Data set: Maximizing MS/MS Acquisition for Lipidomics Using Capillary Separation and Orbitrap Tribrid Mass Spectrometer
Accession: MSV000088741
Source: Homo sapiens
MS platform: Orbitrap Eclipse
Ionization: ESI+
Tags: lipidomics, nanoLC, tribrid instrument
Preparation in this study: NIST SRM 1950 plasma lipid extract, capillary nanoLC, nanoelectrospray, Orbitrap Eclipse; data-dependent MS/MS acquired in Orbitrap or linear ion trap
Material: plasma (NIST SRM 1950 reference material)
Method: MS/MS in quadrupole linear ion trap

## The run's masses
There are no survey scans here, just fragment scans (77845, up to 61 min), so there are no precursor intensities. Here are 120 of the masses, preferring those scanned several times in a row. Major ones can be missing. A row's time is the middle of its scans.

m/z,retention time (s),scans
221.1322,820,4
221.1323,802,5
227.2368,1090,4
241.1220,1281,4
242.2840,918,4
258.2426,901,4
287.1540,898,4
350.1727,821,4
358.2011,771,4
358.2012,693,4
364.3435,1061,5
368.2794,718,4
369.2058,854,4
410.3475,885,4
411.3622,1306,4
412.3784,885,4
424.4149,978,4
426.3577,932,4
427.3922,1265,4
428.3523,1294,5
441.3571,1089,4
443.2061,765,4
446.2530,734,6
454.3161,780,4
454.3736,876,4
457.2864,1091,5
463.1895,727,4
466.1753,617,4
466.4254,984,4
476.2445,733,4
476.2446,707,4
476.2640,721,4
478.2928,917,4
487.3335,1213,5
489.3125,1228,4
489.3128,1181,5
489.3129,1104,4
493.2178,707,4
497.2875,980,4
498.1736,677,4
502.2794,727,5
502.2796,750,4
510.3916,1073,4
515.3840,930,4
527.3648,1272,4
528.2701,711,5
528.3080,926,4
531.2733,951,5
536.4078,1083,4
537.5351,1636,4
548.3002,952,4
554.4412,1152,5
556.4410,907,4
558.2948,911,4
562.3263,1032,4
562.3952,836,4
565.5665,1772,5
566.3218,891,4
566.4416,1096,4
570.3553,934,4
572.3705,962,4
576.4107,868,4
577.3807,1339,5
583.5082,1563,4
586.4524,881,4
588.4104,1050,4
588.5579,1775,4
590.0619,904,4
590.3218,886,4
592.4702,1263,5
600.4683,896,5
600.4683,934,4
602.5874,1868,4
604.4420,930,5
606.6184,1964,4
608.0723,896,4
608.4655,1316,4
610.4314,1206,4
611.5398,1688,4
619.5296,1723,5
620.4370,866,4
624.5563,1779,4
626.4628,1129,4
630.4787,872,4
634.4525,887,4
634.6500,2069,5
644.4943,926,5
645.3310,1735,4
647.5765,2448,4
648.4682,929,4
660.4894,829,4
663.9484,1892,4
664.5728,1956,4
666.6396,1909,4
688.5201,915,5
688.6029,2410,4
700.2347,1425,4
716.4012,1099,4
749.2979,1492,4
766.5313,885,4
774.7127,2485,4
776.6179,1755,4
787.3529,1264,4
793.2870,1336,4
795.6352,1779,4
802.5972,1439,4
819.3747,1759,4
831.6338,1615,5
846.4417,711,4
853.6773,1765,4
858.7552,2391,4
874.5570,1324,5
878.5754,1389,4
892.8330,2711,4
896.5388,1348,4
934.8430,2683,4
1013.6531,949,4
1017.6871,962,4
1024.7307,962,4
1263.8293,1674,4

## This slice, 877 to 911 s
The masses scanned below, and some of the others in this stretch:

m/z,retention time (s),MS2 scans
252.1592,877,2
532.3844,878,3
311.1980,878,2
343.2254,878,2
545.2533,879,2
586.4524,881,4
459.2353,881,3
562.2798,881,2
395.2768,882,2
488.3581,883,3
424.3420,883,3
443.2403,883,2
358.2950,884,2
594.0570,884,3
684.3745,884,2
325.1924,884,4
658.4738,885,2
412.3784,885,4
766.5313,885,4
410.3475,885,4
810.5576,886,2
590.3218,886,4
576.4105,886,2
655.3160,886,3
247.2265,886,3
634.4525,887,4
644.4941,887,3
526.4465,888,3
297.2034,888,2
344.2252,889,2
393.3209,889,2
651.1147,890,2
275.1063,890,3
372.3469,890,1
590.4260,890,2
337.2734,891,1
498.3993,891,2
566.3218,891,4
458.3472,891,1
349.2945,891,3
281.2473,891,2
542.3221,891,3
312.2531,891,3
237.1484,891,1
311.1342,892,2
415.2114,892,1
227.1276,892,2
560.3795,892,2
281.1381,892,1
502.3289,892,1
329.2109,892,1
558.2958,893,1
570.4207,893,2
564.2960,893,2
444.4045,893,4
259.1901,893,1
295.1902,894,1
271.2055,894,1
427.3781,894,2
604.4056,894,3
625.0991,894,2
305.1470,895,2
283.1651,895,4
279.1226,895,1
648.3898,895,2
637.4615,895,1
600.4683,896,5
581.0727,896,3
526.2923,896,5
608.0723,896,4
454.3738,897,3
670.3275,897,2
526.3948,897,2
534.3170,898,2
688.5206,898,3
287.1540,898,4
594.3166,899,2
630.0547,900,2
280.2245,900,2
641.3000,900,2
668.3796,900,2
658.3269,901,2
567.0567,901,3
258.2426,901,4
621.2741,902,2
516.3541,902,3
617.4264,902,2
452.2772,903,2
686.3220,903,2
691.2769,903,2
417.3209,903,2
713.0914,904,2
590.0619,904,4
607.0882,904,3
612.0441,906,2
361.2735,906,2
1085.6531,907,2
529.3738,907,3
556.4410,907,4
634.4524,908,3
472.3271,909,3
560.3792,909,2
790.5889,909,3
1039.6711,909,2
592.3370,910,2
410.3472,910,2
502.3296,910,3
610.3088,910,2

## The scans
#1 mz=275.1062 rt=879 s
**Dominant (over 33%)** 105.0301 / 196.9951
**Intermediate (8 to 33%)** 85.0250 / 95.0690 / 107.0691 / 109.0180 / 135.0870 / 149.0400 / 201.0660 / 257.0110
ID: Ion formula C19H15O2+; adduct and structure open. This scan alone may not settle the call. Some main peaks are unassigned, so the spectrum may be mixed.

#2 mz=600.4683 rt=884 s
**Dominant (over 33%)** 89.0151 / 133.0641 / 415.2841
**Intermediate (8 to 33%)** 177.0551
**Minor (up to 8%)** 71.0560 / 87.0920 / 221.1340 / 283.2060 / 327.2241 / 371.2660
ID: Ion formula C30H66NO10+; adduct and structure open. This scan alone may not settle the call.

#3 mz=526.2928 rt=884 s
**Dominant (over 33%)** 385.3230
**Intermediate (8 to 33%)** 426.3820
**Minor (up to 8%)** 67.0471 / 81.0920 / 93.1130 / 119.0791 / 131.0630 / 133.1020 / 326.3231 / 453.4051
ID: Ion formula C27H45NO7P+; adduct and structure open. This scan alone may not settle the call. Some main peaks are unassigned, so the spectrum may be mixed.

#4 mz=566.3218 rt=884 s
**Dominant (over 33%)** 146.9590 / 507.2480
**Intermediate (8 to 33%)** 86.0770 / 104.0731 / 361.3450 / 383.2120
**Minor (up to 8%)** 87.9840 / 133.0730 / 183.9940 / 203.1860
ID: Likely the lipid LPC 20:4 (C28H50NO7P, [M+Na]+). This scan alone may not settle the call. Confidence 0.82.
Peak assignments:
361.3450 C25H45O+
507.2480 C25H41NaO7P+ (loss of C3H9N)

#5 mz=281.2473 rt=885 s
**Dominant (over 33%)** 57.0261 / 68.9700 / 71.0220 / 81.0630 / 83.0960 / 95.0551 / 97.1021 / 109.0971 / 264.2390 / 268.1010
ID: Tentative composition C18H33O2+. Some main peaks are unassigned, so the spectrum may be mixed.

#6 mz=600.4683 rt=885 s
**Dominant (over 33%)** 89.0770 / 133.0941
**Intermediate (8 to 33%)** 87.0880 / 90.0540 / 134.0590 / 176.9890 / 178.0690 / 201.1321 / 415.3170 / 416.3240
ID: Ion formula C30H66NO10+; adduct and structure open. This scan alone may not settle the call.

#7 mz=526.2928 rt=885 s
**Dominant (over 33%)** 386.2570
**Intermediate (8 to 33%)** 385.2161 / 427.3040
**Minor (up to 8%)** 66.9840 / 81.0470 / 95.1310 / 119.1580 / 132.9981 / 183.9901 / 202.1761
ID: Ion formula C27H45NO7P+; adduct and structure open. This scan alone may not settle the call. Confidence 0.98.

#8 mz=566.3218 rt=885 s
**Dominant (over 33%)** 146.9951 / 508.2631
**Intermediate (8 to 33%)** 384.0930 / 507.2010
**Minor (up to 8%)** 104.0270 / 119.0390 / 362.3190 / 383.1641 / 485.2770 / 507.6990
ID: Ion formula C28H50NNaO7P+; adduct and structure open. This scan alone may not settle the call. Some main peaks are unassigned, so the spectrum may be mixed.

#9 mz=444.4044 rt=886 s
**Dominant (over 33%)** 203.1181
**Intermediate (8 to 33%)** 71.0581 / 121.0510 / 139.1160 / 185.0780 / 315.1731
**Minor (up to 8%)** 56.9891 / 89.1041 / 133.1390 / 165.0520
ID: Ion formula C26H54NO4+; adduct and structure open. This scan alone may not settle the call. Some main peaks are unassigned, so the spectrum may be mixed.

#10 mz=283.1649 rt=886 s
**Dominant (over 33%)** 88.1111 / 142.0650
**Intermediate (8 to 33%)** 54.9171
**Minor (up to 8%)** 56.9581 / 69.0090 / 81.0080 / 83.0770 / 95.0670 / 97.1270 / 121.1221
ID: Tentative composition C14H23N2O4+. This scan alone may not settle the call. Confidence 0.72.
Possible structures for C7H11NO2 [2M+H]+ (probability):
1-morpholin-4-ylprop-2-en-1-one, C=CC(=O)N1CCOCC1: 0.24
not listed: 0.76
Peak assignments:
69.0090 C2HN2O+
88.1111 C5H14N+ (loss of C9H9NO4)
142.0650 C10H8N+

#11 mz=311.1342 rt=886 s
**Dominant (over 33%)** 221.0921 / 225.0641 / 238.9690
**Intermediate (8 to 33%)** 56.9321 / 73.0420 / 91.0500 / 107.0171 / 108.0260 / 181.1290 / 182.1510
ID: Likely siloxane background ion. This scan alone may not settle the call. Confidence 0.93.

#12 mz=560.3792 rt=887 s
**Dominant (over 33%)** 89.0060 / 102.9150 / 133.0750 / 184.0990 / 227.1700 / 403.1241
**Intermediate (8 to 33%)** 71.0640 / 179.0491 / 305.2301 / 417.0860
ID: No confident match or formula.

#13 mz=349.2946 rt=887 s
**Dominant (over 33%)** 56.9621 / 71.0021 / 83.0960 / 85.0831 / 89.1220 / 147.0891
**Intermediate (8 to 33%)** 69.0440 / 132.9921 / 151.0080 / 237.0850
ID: Tentative composition C19H41O5+. This scan alone may not settle the call. Some main peaks are unassigned, so the spectrum may be mixed.

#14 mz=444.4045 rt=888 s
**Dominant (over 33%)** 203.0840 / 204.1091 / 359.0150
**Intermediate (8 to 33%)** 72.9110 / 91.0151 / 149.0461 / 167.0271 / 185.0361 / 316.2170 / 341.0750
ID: Tentative composition C26H54NO4+. Some main peaks are unassigned, so the spectrum may be mixed.

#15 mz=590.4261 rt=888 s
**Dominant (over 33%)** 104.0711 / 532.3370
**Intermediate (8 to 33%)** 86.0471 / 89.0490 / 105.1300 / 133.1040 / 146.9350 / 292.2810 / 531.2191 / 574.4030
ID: Ion formula C31H60NO9+; adduct and structure open. This scan alone may not settle the call. Some main peaks are unassigned, so the spectrum may be mixed.

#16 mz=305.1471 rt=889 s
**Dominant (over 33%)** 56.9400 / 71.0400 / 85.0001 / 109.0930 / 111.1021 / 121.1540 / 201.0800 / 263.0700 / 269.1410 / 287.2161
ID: Tentative composition C14H22N2NaO4+. This ion alone may not settle the call. Some main peaks are unassigned, so the spectrum may be mixed.

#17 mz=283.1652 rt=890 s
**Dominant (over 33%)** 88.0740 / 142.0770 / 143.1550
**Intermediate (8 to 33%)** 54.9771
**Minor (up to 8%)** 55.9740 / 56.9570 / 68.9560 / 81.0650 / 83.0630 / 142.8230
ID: Tentative composition C14H23N2O4+. This scan alone may not settle the call.

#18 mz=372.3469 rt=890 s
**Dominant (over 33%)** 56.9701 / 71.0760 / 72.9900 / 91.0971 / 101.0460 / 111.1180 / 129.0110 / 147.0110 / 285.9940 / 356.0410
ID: Tentative composition C22H46NO3+. Some main peaks are unassigned, so the spectrum may be mixed.

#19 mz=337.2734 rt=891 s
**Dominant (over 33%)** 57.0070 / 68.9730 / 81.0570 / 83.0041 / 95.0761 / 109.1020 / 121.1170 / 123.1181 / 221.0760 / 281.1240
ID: Tentative composition C21H37O3+. This scan alone may not settle the call.

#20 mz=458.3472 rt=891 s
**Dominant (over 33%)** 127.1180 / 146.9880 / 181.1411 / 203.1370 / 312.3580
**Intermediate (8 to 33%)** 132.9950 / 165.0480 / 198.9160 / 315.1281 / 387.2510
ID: Unassigned.

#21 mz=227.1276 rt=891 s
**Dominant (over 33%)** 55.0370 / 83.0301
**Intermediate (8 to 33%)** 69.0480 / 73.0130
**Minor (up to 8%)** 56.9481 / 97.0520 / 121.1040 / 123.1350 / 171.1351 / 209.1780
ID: Ion formula C12H19O4+; adduct and structure open. This scan alone may not settle the call. Some main peaks are unassigned, so the spectrum may be mixed.

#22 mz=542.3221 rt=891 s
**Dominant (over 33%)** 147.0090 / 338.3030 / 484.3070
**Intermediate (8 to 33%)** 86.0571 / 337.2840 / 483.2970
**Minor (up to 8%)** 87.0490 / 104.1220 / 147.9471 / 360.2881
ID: Ion formula C26H50NNaO7P+; adduct and structure open. This scan alone may not settle the call. Some main peaks are unassigned, so the spectrum may be mixed.

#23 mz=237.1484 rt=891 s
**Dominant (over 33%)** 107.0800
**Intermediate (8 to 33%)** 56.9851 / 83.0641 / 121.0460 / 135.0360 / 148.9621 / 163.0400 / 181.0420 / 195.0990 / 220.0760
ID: Ion formula C14H21O3+; adduct and structure open. This scan alone may not settle the call. Some main peaks are unassigned, so the spectrum may be mixed.

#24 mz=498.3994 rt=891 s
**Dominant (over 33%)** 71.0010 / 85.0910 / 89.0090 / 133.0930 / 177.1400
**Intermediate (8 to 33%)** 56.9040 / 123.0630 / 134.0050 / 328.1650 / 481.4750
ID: Tentative composition C25H56NO8+. This scan alone may not settle the call. Some main peaks are unassigned, so the spectrum may be mixed.

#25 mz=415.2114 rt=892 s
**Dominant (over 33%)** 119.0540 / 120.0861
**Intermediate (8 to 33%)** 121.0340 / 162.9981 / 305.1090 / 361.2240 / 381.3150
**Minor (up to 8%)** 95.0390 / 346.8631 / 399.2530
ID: Tentative composition C24H31O6+. This ion alone may not settle the call. Some main peaks are unassigned, so the spectrum may be mixed.

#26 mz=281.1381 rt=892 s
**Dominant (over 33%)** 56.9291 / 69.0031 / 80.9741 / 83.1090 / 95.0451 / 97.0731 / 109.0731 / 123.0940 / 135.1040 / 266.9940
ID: No annotation.

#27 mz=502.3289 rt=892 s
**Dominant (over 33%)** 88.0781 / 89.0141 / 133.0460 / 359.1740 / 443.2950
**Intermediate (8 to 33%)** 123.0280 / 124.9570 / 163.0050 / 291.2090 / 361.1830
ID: Tentative composition C26H49NO6P+. This ion alone may not settle the call.

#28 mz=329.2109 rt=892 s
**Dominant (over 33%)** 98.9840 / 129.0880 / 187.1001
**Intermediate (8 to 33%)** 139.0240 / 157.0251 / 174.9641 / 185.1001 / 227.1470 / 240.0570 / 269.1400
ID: Tentative composition C21H29O3+. This scan alone may not settle the call. Some main peaks are unassigned, so the spectrum may be mixed.

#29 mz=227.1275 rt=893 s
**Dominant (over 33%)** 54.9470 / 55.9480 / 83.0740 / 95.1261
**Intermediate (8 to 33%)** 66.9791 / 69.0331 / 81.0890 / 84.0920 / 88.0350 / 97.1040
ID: Ion formula C12H19O4+; adduct and structure open. This scan alone may not settle the call. Some main peaks are unassigned, so the spectrum may be mixed.

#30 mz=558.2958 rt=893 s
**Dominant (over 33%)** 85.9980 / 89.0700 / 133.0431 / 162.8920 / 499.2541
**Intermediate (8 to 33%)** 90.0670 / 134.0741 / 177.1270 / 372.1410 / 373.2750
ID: Tentative composition C26H50KNO7P+. This ion alone may not settle the call.

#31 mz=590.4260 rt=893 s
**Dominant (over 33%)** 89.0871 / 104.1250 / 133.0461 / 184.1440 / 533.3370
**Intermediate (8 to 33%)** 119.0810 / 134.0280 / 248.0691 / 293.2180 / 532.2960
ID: Tentative composition C31H60NO9+. This scan alone may not settle the call. Some main peaks are unassigned, so the spectrum may be mixed.

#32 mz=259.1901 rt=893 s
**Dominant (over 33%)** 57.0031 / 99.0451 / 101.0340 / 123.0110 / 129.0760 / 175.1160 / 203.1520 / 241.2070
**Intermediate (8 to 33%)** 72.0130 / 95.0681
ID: Unassigned.

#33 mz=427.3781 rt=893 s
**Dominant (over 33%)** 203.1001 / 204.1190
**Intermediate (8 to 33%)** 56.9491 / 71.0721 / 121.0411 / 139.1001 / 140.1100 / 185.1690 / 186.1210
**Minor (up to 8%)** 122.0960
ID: Ion formula C26H51O4+; adduct and structure open. This scan alone may not settle the call. Some main peaks are unassigned, so the spectrum may be mixed.

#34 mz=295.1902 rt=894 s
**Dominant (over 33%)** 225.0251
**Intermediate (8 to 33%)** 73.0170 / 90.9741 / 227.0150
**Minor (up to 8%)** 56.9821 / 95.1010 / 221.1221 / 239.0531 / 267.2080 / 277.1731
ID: Likely siloxane background ion. This scan alone may not settle the call. Confidence 0.93.

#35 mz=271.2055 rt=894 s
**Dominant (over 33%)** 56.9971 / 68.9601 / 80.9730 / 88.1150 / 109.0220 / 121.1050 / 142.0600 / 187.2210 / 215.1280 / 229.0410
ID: Unassigned.

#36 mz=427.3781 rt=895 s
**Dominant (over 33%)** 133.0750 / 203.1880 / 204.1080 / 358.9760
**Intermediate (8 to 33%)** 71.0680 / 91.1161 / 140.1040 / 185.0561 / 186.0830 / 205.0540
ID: Ion formula C26H51O4+; adduct and structure open. This scan alone may not settle the call. Some main peaks are unassigned, so the spectrum may be mixed.

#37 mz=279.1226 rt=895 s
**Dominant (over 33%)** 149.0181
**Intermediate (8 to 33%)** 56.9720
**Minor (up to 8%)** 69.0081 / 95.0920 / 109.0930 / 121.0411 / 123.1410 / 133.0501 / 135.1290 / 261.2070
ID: Tentative composition C15H19O5+. Some main peaks are unassigned, so the spectrum may be mixed.

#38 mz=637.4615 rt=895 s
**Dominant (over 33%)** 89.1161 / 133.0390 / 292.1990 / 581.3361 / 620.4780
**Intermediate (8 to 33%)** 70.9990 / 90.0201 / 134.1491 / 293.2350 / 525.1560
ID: No confident match or formula.

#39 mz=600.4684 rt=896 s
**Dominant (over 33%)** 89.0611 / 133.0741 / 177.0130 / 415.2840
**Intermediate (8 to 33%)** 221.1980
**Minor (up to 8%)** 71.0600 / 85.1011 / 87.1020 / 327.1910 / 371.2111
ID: Ion formula C30H66NO10+; adduct and structure open.

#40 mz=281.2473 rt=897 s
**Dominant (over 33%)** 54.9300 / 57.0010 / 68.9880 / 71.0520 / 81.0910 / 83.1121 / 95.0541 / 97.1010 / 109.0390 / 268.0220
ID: Tentative composition C18H33O2+. Some main peaks are unassigned, so the spectrum may be mixed.

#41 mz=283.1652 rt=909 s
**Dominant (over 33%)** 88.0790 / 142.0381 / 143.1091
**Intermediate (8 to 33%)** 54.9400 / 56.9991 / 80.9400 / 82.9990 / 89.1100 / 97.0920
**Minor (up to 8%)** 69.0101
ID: Tentative composition C14H23N2O4+. This scan alone may not settle the call. Some main peaks are unassigned, so the spectrum may be mixed.

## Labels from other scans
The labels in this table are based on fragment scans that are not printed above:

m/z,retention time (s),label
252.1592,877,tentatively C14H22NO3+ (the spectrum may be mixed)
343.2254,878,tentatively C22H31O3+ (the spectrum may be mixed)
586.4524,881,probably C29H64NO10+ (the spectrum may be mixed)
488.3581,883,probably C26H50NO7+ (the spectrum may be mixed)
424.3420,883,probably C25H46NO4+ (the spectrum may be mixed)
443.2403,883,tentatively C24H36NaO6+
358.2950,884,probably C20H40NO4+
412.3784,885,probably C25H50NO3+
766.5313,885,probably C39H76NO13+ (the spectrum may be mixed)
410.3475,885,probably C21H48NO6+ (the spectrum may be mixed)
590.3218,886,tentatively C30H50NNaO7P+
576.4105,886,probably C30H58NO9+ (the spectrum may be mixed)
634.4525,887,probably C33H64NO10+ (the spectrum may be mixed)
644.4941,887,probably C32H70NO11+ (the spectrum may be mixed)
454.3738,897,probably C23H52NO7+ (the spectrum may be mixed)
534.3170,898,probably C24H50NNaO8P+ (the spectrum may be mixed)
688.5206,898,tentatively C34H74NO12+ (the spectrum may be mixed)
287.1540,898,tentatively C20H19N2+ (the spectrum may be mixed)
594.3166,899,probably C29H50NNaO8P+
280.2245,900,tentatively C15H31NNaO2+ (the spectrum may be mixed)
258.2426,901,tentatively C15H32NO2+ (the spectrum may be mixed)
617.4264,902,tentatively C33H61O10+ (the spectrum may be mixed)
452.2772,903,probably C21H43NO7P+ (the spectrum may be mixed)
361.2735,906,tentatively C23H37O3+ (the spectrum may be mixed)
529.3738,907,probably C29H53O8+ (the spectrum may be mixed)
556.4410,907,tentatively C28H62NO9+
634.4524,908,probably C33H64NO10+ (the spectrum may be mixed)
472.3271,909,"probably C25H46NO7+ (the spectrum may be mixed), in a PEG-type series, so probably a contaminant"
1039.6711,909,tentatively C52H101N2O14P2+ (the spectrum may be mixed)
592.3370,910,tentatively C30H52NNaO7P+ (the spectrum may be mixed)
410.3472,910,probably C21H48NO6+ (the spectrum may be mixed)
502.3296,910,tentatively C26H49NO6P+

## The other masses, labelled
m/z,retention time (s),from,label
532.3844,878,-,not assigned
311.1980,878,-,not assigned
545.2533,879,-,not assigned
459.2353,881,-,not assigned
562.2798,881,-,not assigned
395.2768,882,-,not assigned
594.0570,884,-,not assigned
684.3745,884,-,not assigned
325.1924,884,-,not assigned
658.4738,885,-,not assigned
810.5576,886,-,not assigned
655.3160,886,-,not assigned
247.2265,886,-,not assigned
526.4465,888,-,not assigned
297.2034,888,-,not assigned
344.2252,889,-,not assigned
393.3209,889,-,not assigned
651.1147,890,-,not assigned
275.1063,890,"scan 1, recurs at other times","probably C19H15O2+ (the spectrum may be mixed) (perhaps background, or a peak's tail)"
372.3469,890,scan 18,tentatively C22H46NO3+ (the spectrum may be mixed)
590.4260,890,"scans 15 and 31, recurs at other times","probably C31H60NO9+ (the spectrum may be mixed) (perhaps background, or a peak's tail)"
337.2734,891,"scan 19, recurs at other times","tentatively C21H37O3+ (perhaps background, or a peak's tail)"
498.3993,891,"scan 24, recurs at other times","tentatively C25H56NO8+ (the spectrum may be mixed) (perhaps background, or a peak's tail)"
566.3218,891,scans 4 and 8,"likely LPC 20:4, C28H50NO7P [M+Na]+"
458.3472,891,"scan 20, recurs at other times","not assigned (perhaps background, or a peak's tail)"
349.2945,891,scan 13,tentatively C19H41O5+ (the spectrum may be mixed)
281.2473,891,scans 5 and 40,tentatively C18H33O2+ (the spectrum may be mixed)
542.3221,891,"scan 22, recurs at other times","probably C26H50NNaO7P+ (the spectrum may be mixed) (perhaps background, or a peak's tail)"
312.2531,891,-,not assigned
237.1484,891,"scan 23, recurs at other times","probably C14H21O3+ (the spectrum may be mixed) (perhaps background, or a peak's tail)"
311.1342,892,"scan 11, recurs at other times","probably a siloxane background ion (perhaps background, or a peak's tail)"
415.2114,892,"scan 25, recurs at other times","tentatively C24H31O6+ (the spectrum may be mixed) (perhaps background, or a peak's tail)"
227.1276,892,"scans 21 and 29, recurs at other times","probably C12H19O4+ (the spectrum may be mixed) (perhaps background, or a peak's tail)"
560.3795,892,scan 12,not assigned
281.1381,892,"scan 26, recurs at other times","not assigned (perhaps background, or a peak's tail)"
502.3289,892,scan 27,tentatively C26H49NO6P+
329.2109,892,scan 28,tentatively C21H29O3+ (the spectrum may be mixed)
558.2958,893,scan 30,tentatively C26H50KNO7P+
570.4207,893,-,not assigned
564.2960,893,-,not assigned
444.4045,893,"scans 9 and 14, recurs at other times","probably C26H54NO4+ (the spectrum may be mixed) (perhaps background, or a peak's tail)"
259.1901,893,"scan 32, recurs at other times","not assigned (perhaps background, or a peak's tail)"
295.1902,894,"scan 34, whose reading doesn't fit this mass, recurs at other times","not assigned (perhaps background, or a peak's tail)"
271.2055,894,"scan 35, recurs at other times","not assigned (perhaps background, or a peak's tail)"
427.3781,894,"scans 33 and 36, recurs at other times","probably C26H51O4+ (the spectrum may be mixed) (perhaps background, or a peak's tail)"
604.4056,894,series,"probably a PEG-type polymer or detergent, one of a series 44.026 Da apart in neutral mass"
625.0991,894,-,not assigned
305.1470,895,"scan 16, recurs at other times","tentatively C14H22N2NaO4+ (the spectrum may be mixed) (perhaps background, or a peak's tail)"
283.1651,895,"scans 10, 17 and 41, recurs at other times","tentatively C14H23N2O4+ (perhaps background, or a peak's tail)"
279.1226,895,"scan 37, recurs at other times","tentatively C15H19O5+ (the spectrum may be mixed) (perhaps background, or a peak's tail)"
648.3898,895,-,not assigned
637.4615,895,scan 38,not assigned
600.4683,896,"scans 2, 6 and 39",probably C30H66NO10+
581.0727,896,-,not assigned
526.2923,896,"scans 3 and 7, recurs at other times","probably C27H45NO7P+ (the spectrum may be mixed) (perhaps background, or a peak's tail)"
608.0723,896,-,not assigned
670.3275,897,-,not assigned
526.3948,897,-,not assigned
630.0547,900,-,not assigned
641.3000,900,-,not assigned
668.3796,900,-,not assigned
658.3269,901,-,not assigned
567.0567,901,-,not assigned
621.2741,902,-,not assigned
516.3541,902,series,"probably a PEG-type polymer or detergent, one of a series 44.026 Da apart in neutral mass"
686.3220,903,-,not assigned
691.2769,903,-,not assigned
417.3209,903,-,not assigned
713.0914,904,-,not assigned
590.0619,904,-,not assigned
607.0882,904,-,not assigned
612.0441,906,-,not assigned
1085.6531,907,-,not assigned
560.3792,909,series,"probably a PEG-type polymer or detergent, one of a series 44.026 Da apart in neutral mass"
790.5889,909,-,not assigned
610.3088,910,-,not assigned